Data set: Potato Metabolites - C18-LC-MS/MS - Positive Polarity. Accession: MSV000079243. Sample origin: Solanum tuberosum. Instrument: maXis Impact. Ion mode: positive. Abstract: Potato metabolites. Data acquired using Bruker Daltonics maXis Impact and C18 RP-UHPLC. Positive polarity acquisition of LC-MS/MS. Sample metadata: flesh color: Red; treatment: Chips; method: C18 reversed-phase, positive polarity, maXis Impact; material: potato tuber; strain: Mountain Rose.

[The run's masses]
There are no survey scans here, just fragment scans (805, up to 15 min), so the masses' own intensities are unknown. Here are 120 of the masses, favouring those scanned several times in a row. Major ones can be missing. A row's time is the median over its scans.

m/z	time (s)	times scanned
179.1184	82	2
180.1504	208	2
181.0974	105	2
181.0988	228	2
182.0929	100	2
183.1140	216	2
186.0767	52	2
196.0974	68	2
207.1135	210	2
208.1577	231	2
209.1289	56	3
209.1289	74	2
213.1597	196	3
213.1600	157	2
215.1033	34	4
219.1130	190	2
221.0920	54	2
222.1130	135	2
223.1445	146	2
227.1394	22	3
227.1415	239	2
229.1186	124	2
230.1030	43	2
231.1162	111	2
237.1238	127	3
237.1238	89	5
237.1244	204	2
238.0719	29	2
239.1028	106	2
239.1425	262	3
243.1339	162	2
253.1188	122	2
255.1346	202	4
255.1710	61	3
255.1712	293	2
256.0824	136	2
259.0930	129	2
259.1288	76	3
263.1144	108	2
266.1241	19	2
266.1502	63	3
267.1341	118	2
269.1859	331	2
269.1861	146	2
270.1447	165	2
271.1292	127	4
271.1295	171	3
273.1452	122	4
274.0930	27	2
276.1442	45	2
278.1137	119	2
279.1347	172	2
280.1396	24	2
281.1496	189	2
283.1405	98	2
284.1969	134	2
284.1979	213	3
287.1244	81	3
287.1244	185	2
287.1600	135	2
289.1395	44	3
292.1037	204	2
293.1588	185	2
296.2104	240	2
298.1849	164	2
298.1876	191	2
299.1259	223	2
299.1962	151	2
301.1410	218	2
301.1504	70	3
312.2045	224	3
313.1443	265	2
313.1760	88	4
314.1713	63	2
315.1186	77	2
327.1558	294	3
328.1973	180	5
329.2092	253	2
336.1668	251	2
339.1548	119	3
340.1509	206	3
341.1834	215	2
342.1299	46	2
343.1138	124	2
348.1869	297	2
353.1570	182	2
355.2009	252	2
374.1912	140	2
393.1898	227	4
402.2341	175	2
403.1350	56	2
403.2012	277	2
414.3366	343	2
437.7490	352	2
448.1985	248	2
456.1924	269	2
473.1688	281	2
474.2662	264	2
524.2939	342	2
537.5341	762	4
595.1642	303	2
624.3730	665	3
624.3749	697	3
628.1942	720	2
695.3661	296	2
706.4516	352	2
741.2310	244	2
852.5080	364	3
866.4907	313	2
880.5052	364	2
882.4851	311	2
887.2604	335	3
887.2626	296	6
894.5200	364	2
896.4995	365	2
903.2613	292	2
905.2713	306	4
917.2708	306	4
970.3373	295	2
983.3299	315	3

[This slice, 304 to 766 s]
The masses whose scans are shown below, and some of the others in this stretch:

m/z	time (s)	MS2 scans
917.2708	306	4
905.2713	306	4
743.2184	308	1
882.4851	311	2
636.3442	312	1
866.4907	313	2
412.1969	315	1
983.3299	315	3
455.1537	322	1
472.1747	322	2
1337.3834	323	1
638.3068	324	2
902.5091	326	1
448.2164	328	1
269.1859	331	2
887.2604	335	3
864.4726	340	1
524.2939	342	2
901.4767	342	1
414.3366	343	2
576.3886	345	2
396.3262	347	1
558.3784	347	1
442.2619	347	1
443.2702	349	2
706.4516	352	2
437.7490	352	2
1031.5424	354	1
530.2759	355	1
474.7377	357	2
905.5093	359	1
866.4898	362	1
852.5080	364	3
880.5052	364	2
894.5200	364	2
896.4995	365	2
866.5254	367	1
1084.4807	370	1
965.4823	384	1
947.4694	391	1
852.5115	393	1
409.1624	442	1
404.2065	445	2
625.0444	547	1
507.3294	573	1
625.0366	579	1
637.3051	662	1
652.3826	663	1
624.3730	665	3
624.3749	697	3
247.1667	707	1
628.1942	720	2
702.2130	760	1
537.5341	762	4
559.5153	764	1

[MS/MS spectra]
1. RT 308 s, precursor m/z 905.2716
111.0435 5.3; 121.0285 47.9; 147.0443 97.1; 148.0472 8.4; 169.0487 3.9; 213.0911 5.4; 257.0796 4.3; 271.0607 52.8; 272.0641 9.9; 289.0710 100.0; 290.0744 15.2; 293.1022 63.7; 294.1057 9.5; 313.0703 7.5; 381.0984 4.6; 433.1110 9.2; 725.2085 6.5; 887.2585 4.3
Ion C42H49O22+, likely [M+H]+ of C42H48O22; structure open. Estimated probability 0.93.
Ranked candidates for C42H48O22 [M+H]+: CC1OC(OCC2OC(OC3=C(c4ccc(O)c(O)c4)OC4=CC(O)C=C(OC5OC(CO)C(O)C(O)C5O)C4=C3)C(O)C(O)C2O)C(O)C(O)C1OC(=O)C=Cc1ccc(O)cc1 (in silico): 13%; something else: 87%
Fragment ions: 111.0435 = C6H7O2+; 121.0285 = C7H5O2+; 147.0443 = C9H7O2+; 213.0911 = C14H13O2+; 257.0796 = C15H13O4+; 271.0607 = C15H11O5+; 289.0710 = C15H13O6+; 293.1022 = C15H17O6+; 313.0703 = C17H13O6+; 381.0984 = C21H17O7+; 433.1110 = C21H21O10+; 725.2085 = C36H37O16+ loss of C6H12O6; 887.2585 = C42H47O21+ loss of H2O

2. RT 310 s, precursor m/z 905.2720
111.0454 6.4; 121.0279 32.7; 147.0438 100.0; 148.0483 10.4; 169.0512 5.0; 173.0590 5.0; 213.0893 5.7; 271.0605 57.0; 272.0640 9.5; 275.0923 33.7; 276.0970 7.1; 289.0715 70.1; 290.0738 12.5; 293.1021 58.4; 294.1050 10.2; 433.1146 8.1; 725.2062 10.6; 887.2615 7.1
Ion C42H49O22+, likely [M+H]+ of C42H48O22; structure open. Estimated probability 0.92.
Ranked candidates for C42H48O22 [M+H]+: CC1OC(OCC2OC(OC3=C(c4ccc(O)c(O)c4)OC4=CC(O)C=C(OC5OC(CO)C(O)C(O)C5O)C4=C3)C(O)C(O)C2O)C(O)C(O)C1OC(=O)C=Cc1ccc(O)cc1 (in silico): 13%; something else: 87%
Fragment ions: 121.0279 = C7H5O2+; 147.0438 = C9H7O2+; 173.0590 = C11H9O2+; 213.0893 = C14H13O2+; 271.0605 = C15H11O5+; 275.0923 = C15H15O5+; 289.0715 = C15H13O6+; 293.1021 = C15H17O6+; 433.1146 = C21H21O10+; 725.2062 = C36H37O16+ loss of C6H12O6; 887.2615 = C42H47O21+ loss of H2O

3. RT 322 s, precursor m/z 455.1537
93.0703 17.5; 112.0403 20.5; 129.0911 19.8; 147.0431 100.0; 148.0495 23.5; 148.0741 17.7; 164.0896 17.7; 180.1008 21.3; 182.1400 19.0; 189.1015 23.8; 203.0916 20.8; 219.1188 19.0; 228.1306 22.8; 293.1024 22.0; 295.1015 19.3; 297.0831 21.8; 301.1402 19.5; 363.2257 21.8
Losses from the precursor: C6H10O5 to 293.1024. By mass alone: 112.0403 C5H6NO2+, 93.0703 C7H9+.

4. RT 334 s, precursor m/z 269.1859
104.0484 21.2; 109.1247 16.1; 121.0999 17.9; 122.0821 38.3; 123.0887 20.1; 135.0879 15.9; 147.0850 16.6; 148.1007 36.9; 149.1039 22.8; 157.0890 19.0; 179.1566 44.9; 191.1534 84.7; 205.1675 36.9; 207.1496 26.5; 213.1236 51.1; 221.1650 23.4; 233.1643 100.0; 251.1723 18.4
Ion C14H25N2O3+, likely [M+H]+ of C14H24N2O3; structure open. Estimated probability 0.92.
Fragment ions: 104.0484 = C7H6N+; 121.0999 = C9H13+ loss of C5H12N2O3; 122.0821 = C4H12NO3+ loss of C10H13N; 157.0890 = C11H11N+•; 191.1534 = C12H19N2+ loss of C2H6O3; 207.1496 = C12H19N2O+ loss of C2H6O2; 213.1236 = C10H17N2O3+ loss of C4H8; 221.1650 = C13H21N2O+ loss of CH4O2; 233.1643 = C14H21N2O+ loss of 2 H2O

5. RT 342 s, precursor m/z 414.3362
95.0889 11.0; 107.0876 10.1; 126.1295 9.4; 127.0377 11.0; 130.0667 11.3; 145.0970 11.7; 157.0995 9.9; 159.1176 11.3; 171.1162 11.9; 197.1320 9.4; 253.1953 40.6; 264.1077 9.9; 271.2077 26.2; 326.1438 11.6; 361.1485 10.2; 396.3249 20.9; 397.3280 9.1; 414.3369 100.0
[M+H]+ of C27H43NO2; a weak lead is Solasodine, CC1CCC2(NC1)OC1CC3C4CC=C5CC(O)CCC5(C)C4CCC3(C)C1C2C or something close to it.

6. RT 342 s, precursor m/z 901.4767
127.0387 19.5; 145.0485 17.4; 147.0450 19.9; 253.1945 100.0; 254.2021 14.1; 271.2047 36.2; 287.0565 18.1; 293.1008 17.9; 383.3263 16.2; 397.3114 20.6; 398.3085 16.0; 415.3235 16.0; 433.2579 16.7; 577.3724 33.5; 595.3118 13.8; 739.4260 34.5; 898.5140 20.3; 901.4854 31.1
[M+H-H2O]+ of C45H74O19; a weak lead is CC(CCC1(O)OC2CC3C4CC=C5CC(OC6OC(CO)C(OC7OC(CO)C(O)C(O)C7O)C(O)C6O)CCC5(C)C4CCC3(C)C2C1C)COC1OC(CO)C(O)C(O)C1O or something close to it. Estimated probability 0.52. Class: Steroids and steroid derivatives.
Ranked candidates for C45H74O19 [M+H-H2O]+: CC(CCC1(O)OC2CC3C4CC=C5CC(OC6OC(CO)C(O)C(O)C6OC6OC(CO)C(O)C(O)C6O)CCC5(C)C4CCC3(C)C2C1C)COC1OC(CO)C(O)C(O)C1O: 4%; Melongoside O, CC(CCC1(O)OC2CC3C4CC=C5CC(OC6OC(CO)C(O)C(OC7OC(CO)C(O)C(O)C7O)C6O)CCC5(C)C4CCC3(C)C2C1C)COC1OC(CO)C(O)C(O)C1O: 4%; CC(CCC1(O)OC2CC3C4CC=C5CC(OC6OC(CO)C(OC7OC(CO)C(O)C(O)C7O)C(O)C6O)CCC5(C)C4CCC3(C)C2C1C)COC1OC(CO)C(O)C(O)C1O: 4%; something else: 88%
Fragment ions: 127.0387 = C6H7O3+; 145.0485 = C6H9O4+; 147.0450 = C9H7O2+; 253.1945 = C19H25+; 254.2021 = C19H26+•; 271.2047 = C19H27O+; 287.0565 = C15H11O6+; 293.1008 = C15H17O6+; 397.3114 = C27H41O2+; 415.3235 = C27H43O3+; 433.2579 = C25H37O6+; 577.3724 = C33H53O8+; 595.3118 = C31H47O11+; 739.4260 = C39H63O13+ loss of C6H10O5; 901.4854 = C45H73O18+ (precursor)

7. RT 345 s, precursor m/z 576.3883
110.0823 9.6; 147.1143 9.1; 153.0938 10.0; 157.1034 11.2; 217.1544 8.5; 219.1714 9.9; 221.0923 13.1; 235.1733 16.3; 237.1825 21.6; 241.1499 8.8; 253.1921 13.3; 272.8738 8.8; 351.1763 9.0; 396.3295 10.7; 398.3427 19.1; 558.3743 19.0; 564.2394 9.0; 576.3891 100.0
Composition C33H54NO7+; not identified further. This scan alone may not settle the call.

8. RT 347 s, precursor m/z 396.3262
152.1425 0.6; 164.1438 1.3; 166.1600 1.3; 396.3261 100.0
Composition C27H42NO+; not identified further. Estimated probability 0.95.
Fragment ions: 152.1425 = C10H18N+; 164.1438 = C11H18N+; 166.1600 = C11H20N+; 396.3261 = C27H42NO+ (precursor)

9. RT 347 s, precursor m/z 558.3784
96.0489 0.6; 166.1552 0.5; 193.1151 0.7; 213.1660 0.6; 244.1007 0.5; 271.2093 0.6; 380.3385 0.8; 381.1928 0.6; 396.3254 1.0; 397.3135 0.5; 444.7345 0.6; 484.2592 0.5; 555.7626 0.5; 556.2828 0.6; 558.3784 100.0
Best ion formula, uncertain: C33H52NO6+. This scan alone may not settle the call.

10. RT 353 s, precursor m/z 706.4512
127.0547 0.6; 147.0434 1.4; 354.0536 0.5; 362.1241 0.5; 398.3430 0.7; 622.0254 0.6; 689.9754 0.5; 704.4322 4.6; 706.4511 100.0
By mass alone: 127.0547 C10H7+. Candidate ion formulas, none certain: C39H64NO10+, score 0.16.

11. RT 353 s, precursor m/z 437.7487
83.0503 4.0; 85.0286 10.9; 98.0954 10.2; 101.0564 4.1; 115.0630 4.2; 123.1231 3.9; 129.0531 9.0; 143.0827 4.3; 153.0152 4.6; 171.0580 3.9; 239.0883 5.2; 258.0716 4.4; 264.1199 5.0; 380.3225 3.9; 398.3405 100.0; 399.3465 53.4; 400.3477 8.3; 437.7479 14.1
By mass alone: 98.0954 C6H12N+, 85.0286 C4H5O2+.

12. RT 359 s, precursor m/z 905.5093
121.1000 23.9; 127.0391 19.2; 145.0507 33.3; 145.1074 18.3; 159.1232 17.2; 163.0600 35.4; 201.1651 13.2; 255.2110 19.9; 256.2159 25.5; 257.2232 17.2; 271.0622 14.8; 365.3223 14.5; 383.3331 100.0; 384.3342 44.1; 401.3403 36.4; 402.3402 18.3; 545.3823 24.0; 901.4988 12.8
Best ion formula, uncertain: C45H77O18+. This scan alone may not settle the call. Estimated probability 0.88.
Ranked candidates for C45H76O18 [M+H]+: CC(C)C(CCC(C)C1C(O)CC2C3CC=C4CC(OC5OC(COC6OC(CO)C(O)C(O)C6O)C(O)C(O)C5O)CCC4(C)C3CCC21C)OC1OC(CO)C(O)C(O)C1O: 13%; CC(CCC1OC2CC3C4CCC5CC(OC6OC(CO)C(O)C(O)C6OC6OC(CO)C(O)C(O)C6O)CCC5(C)C4CCC3(C)C2C1C)COC1C(CO)OC(O)C(O)C1O: 5%; C=CCCC(C)(OC1OC(CO)C(O)C(O)C1O)C1CCC2(C)C3CCC4C(C)(C)C(OC5OC(CO)C(O)C(O)C5OC5OC(CO)C(O)C(O)C5O)CCC4(C)C3CC(O)C12: 4%; something else: 78%
Fragment ions: 121.1000 = C9H13+; 127.0391 = C6H7O3+; 163.0600 = C6H11O5+; 201.1651 = C15H21+; 255.2110 = C19H27+; 365.3223 = C27H41+; 383.3331 = C27H43O+; 401.3403 = C27H45O2+; 545.3823 = C33H53O6+

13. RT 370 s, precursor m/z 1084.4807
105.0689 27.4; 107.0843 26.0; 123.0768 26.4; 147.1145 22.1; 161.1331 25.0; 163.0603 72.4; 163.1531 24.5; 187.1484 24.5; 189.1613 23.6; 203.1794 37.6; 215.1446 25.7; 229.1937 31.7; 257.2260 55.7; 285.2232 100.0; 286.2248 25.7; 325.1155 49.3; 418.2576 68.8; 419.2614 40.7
By mass alone: 161.1331 C12H17+.

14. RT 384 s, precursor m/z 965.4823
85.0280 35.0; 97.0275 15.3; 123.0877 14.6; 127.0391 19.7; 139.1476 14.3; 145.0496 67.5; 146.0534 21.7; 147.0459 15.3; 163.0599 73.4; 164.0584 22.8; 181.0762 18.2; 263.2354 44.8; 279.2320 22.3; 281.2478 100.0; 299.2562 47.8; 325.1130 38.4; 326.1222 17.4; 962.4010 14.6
By mass alone: 139.1476 C10H19+, 85.0280 C4H5O2+.

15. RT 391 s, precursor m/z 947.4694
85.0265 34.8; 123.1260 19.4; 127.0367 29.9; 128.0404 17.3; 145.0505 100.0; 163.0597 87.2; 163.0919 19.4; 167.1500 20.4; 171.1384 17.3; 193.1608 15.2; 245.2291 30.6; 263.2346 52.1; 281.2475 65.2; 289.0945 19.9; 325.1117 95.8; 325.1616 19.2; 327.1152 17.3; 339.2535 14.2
Best ion formula, uncertain: C42H75O23+. Estimated probability 0.59.
Ranked candidates for C42H74O23 [M+H]+: CC(CCCCCCC=CCCCCCCCC(=O)OC1OC(CO)C(O)C(O)C1OC1OC(CO)C(O)C(O)C1O)OC1OC(CO)C(O)C(O)C1OC1OC(CO)C(O)C(O)C1O: 13%; something else: 87%
Fragment ions: 145.0505 = C6H9O4+; 163.0597 = C6H11O5+; 171.1384 = C10H19O2+; 281.2475 = C18H33O2+; 325.1117 = C12H21O10+; 339.2535 = C20H35O4+

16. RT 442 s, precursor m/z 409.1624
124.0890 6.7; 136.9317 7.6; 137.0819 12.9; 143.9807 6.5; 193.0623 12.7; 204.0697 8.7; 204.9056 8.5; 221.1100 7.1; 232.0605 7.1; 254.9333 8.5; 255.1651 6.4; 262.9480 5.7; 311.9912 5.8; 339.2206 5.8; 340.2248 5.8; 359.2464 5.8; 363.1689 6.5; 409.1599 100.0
Composition C22H26NaO6+; not identified further. This ion alone may not settle the call.

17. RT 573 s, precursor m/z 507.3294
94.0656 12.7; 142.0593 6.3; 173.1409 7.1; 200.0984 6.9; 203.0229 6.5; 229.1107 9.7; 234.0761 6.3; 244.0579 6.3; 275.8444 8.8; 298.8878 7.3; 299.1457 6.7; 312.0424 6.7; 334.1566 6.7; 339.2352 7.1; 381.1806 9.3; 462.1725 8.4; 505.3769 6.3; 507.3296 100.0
Best ion formula, uncertain: C27H48NaO7+. This ion alone may not settle the call.

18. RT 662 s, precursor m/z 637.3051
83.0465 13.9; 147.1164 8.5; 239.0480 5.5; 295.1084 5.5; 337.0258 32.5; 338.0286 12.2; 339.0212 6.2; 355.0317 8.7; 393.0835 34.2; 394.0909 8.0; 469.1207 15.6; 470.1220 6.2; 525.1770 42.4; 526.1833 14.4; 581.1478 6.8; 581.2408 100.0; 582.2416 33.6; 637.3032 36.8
Best ion formula, uncertain: C33H51O8P2+. Estimated probability 0.58.
Ranked candidates for C33H50O8P2 [M+H]+: CC(C)(C)c1ccc(OP2(=O)OCC3(CO2)COP(=O)(Oc2ccc(C(C)(C)C)cc2C(C)(C)C)OC3)c(C(C)(C)C)c1: 47%; something else: 53%
Fragment ions: 147.1164 = C11H15+; 393.0835 = C15H23O8P2+; 469.1207 = C21H27O8P2+ loss of C12H24; 525.1770 = C25H35O8P2+ loss of C8H16; 581.2408 = C29H43O8P2+ loss of C4H8; 637.3032 = C33H51O8P2+ (precursor)

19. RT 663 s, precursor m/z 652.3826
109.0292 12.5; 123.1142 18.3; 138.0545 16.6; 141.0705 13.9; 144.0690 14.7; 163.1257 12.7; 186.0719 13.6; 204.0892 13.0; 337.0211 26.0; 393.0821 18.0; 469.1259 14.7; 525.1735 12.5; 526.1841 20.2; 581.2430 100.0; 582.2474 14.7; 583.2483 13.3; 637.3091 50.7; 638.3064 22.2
By mass alone: 141.0705 C11H9+, 109.0292 C6H5O2+.

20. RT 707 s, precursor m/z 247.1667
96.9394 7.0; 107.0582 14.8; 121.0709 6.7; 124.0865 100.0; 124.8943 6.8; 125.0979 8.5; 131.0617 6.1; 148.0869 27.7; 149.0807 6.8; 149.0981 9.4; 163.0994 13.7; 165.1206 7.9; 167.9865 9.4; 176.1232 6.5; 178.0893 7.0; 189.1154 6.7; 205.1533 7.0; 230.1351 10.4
Composition C12H19N6+; not identified further. This scan alone may not settle the call. Estimated probability 0.91.
Fragment ions: 124.0865 = C6H10N3+ loss of C6H9N3; 148.0869 = C8H10N3+ loss of C4H9N3

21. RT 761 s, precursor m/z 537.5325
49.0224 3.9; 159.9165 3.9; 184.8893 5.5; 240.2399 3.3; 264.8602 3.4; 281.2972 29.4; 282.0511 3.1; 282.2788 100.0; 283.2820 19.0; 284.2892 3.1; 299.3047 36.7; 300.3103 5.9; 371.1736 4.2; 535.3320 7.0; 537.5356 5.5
Ion C34H69N2O2+, likely [M+H]+ of C34H68N2O2; structure open. This scan alone may not settle the call. Estimated probability 0.74.
Ranked candidates for C34H68N2O2 [M+H]+: N-[2-(hexadecanoylamino)ethyl]hexadecanamide, CCCCCCCCCCCCCCCC(=O)NCCNC(=O)CCCCCCCCCCCCCCC: 21%; 2-hexyl-N-[2-(2-hexyldecanoylamino)ethyl]decanamide, CCCCCCCCC(CCCCCC)C(=O)NCCNC(=O)C(CCCCCC)CCCCCCCC: 3%; something else: 76%
Fragment ions: 282.2788 = C18H36NO+; 299.3047 = C18H39N2O+; 537.5356 = C34H69N2O2+ (precursor)

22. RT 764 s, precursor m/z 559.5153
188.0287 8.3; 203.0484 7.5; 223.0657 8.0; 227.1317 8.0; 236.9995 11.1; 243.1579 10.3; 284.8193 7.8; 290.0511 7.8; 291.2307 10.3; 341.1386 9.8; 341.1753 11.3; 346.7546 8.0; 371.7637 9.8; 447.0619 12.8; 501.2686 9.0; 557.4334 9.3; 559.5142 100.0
Appears at about the same time as scan 21, and together they fit one molecule, C34H68N2O2, as [M+H]+ there and [M+Na]+ here. The ion is then C34H68N2NaO2+.

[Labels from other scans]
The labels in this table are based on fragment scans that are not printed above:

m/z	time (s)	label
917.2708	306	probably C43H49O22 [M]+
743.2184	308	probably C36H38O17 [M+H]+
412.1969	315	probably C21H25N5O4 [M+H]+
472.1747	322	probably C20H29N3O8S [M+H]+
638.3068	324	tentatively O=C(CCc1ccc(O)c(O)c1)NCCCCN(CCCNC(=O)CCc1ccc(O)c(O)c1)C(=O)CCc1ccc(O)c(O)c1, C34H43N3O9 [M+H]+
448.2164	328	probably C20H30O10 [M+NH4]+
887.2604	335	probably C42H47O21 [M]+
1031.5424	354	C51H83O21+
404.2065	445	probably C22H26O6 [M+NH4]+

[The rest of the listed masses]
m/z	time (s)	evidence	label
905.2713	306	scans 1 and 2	probably C42H48O22 [M+H]+
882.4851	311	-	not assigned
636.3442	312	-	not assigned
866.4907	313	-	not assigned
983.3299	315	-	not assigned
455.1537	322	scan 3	not assigned
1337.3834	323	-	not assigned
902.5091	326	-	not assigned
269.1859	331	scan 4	probably C14H24N2O3 [M+H]+
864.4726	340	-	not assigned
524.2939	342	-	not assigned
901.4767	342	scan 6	tentatively CC(CCC1(O)OC2CC3C4CC=C5CC(OC6OC(CO)C(OC7OC(CO)C(O)C(O)C7O)C(O)C6O)CCC5(C)C4CCC3(C)C2C1C)COC1OC(CO)C(O)C(O)C1O or an isomer, C45H74O19 [M+H-H2O]+
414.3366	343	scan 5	tentatively Solasodine or an isomer, C27H43NO2 [M+H]+
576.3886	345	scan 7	probably C33H54NO7+
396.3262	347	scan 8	C27H42NO+
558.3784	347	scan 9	tentatively C33H52NO6+
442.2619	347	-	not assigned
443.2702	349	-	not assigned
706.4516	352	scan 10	not assigned
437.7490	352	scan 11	not assigned
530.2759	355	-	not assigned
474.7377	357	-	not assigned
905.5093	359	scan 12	tentatively C45H77O18+
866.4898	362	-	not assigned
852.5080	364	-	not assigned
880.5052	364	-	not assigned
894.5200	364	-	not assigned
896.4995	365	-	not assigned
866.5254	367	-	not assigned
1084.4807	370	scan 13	not assigned
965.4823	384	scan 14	not assigned
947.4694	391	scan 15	tentatively C42H75O23+
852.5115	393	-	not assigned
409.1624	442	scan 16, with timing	probably [M+Na]+ of the molecule that gives 404.2065 (C22H26O6)
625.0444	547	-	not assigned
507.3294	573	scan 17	tentatively C27H48NaO7+
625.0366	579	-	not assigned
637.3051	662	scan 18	tentatively C33H51O8P2+
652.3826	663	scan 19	not assigned
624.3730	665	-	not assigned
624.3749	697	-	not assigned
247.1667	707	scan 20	probably C12H19N6+
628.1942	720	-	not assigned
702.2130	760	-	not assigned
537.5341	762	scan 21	probably C34H68N2O2 [M+H]+
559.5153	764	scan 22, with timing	probably [M+Na]+ of the molecule that gives 537.5341 (C34H68N2O2)

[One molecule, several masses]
- At 445 s, 2 masses probably come from one molecule, C22H26O6: 404.2065 [M+NH4]+ and 409.1624 [M+Na]+.
- At 762 s, 2 masses probably come from one molecule, C34H68N2O2: 537.5341 [M+H]+ and 559.5153 [M+Na]+.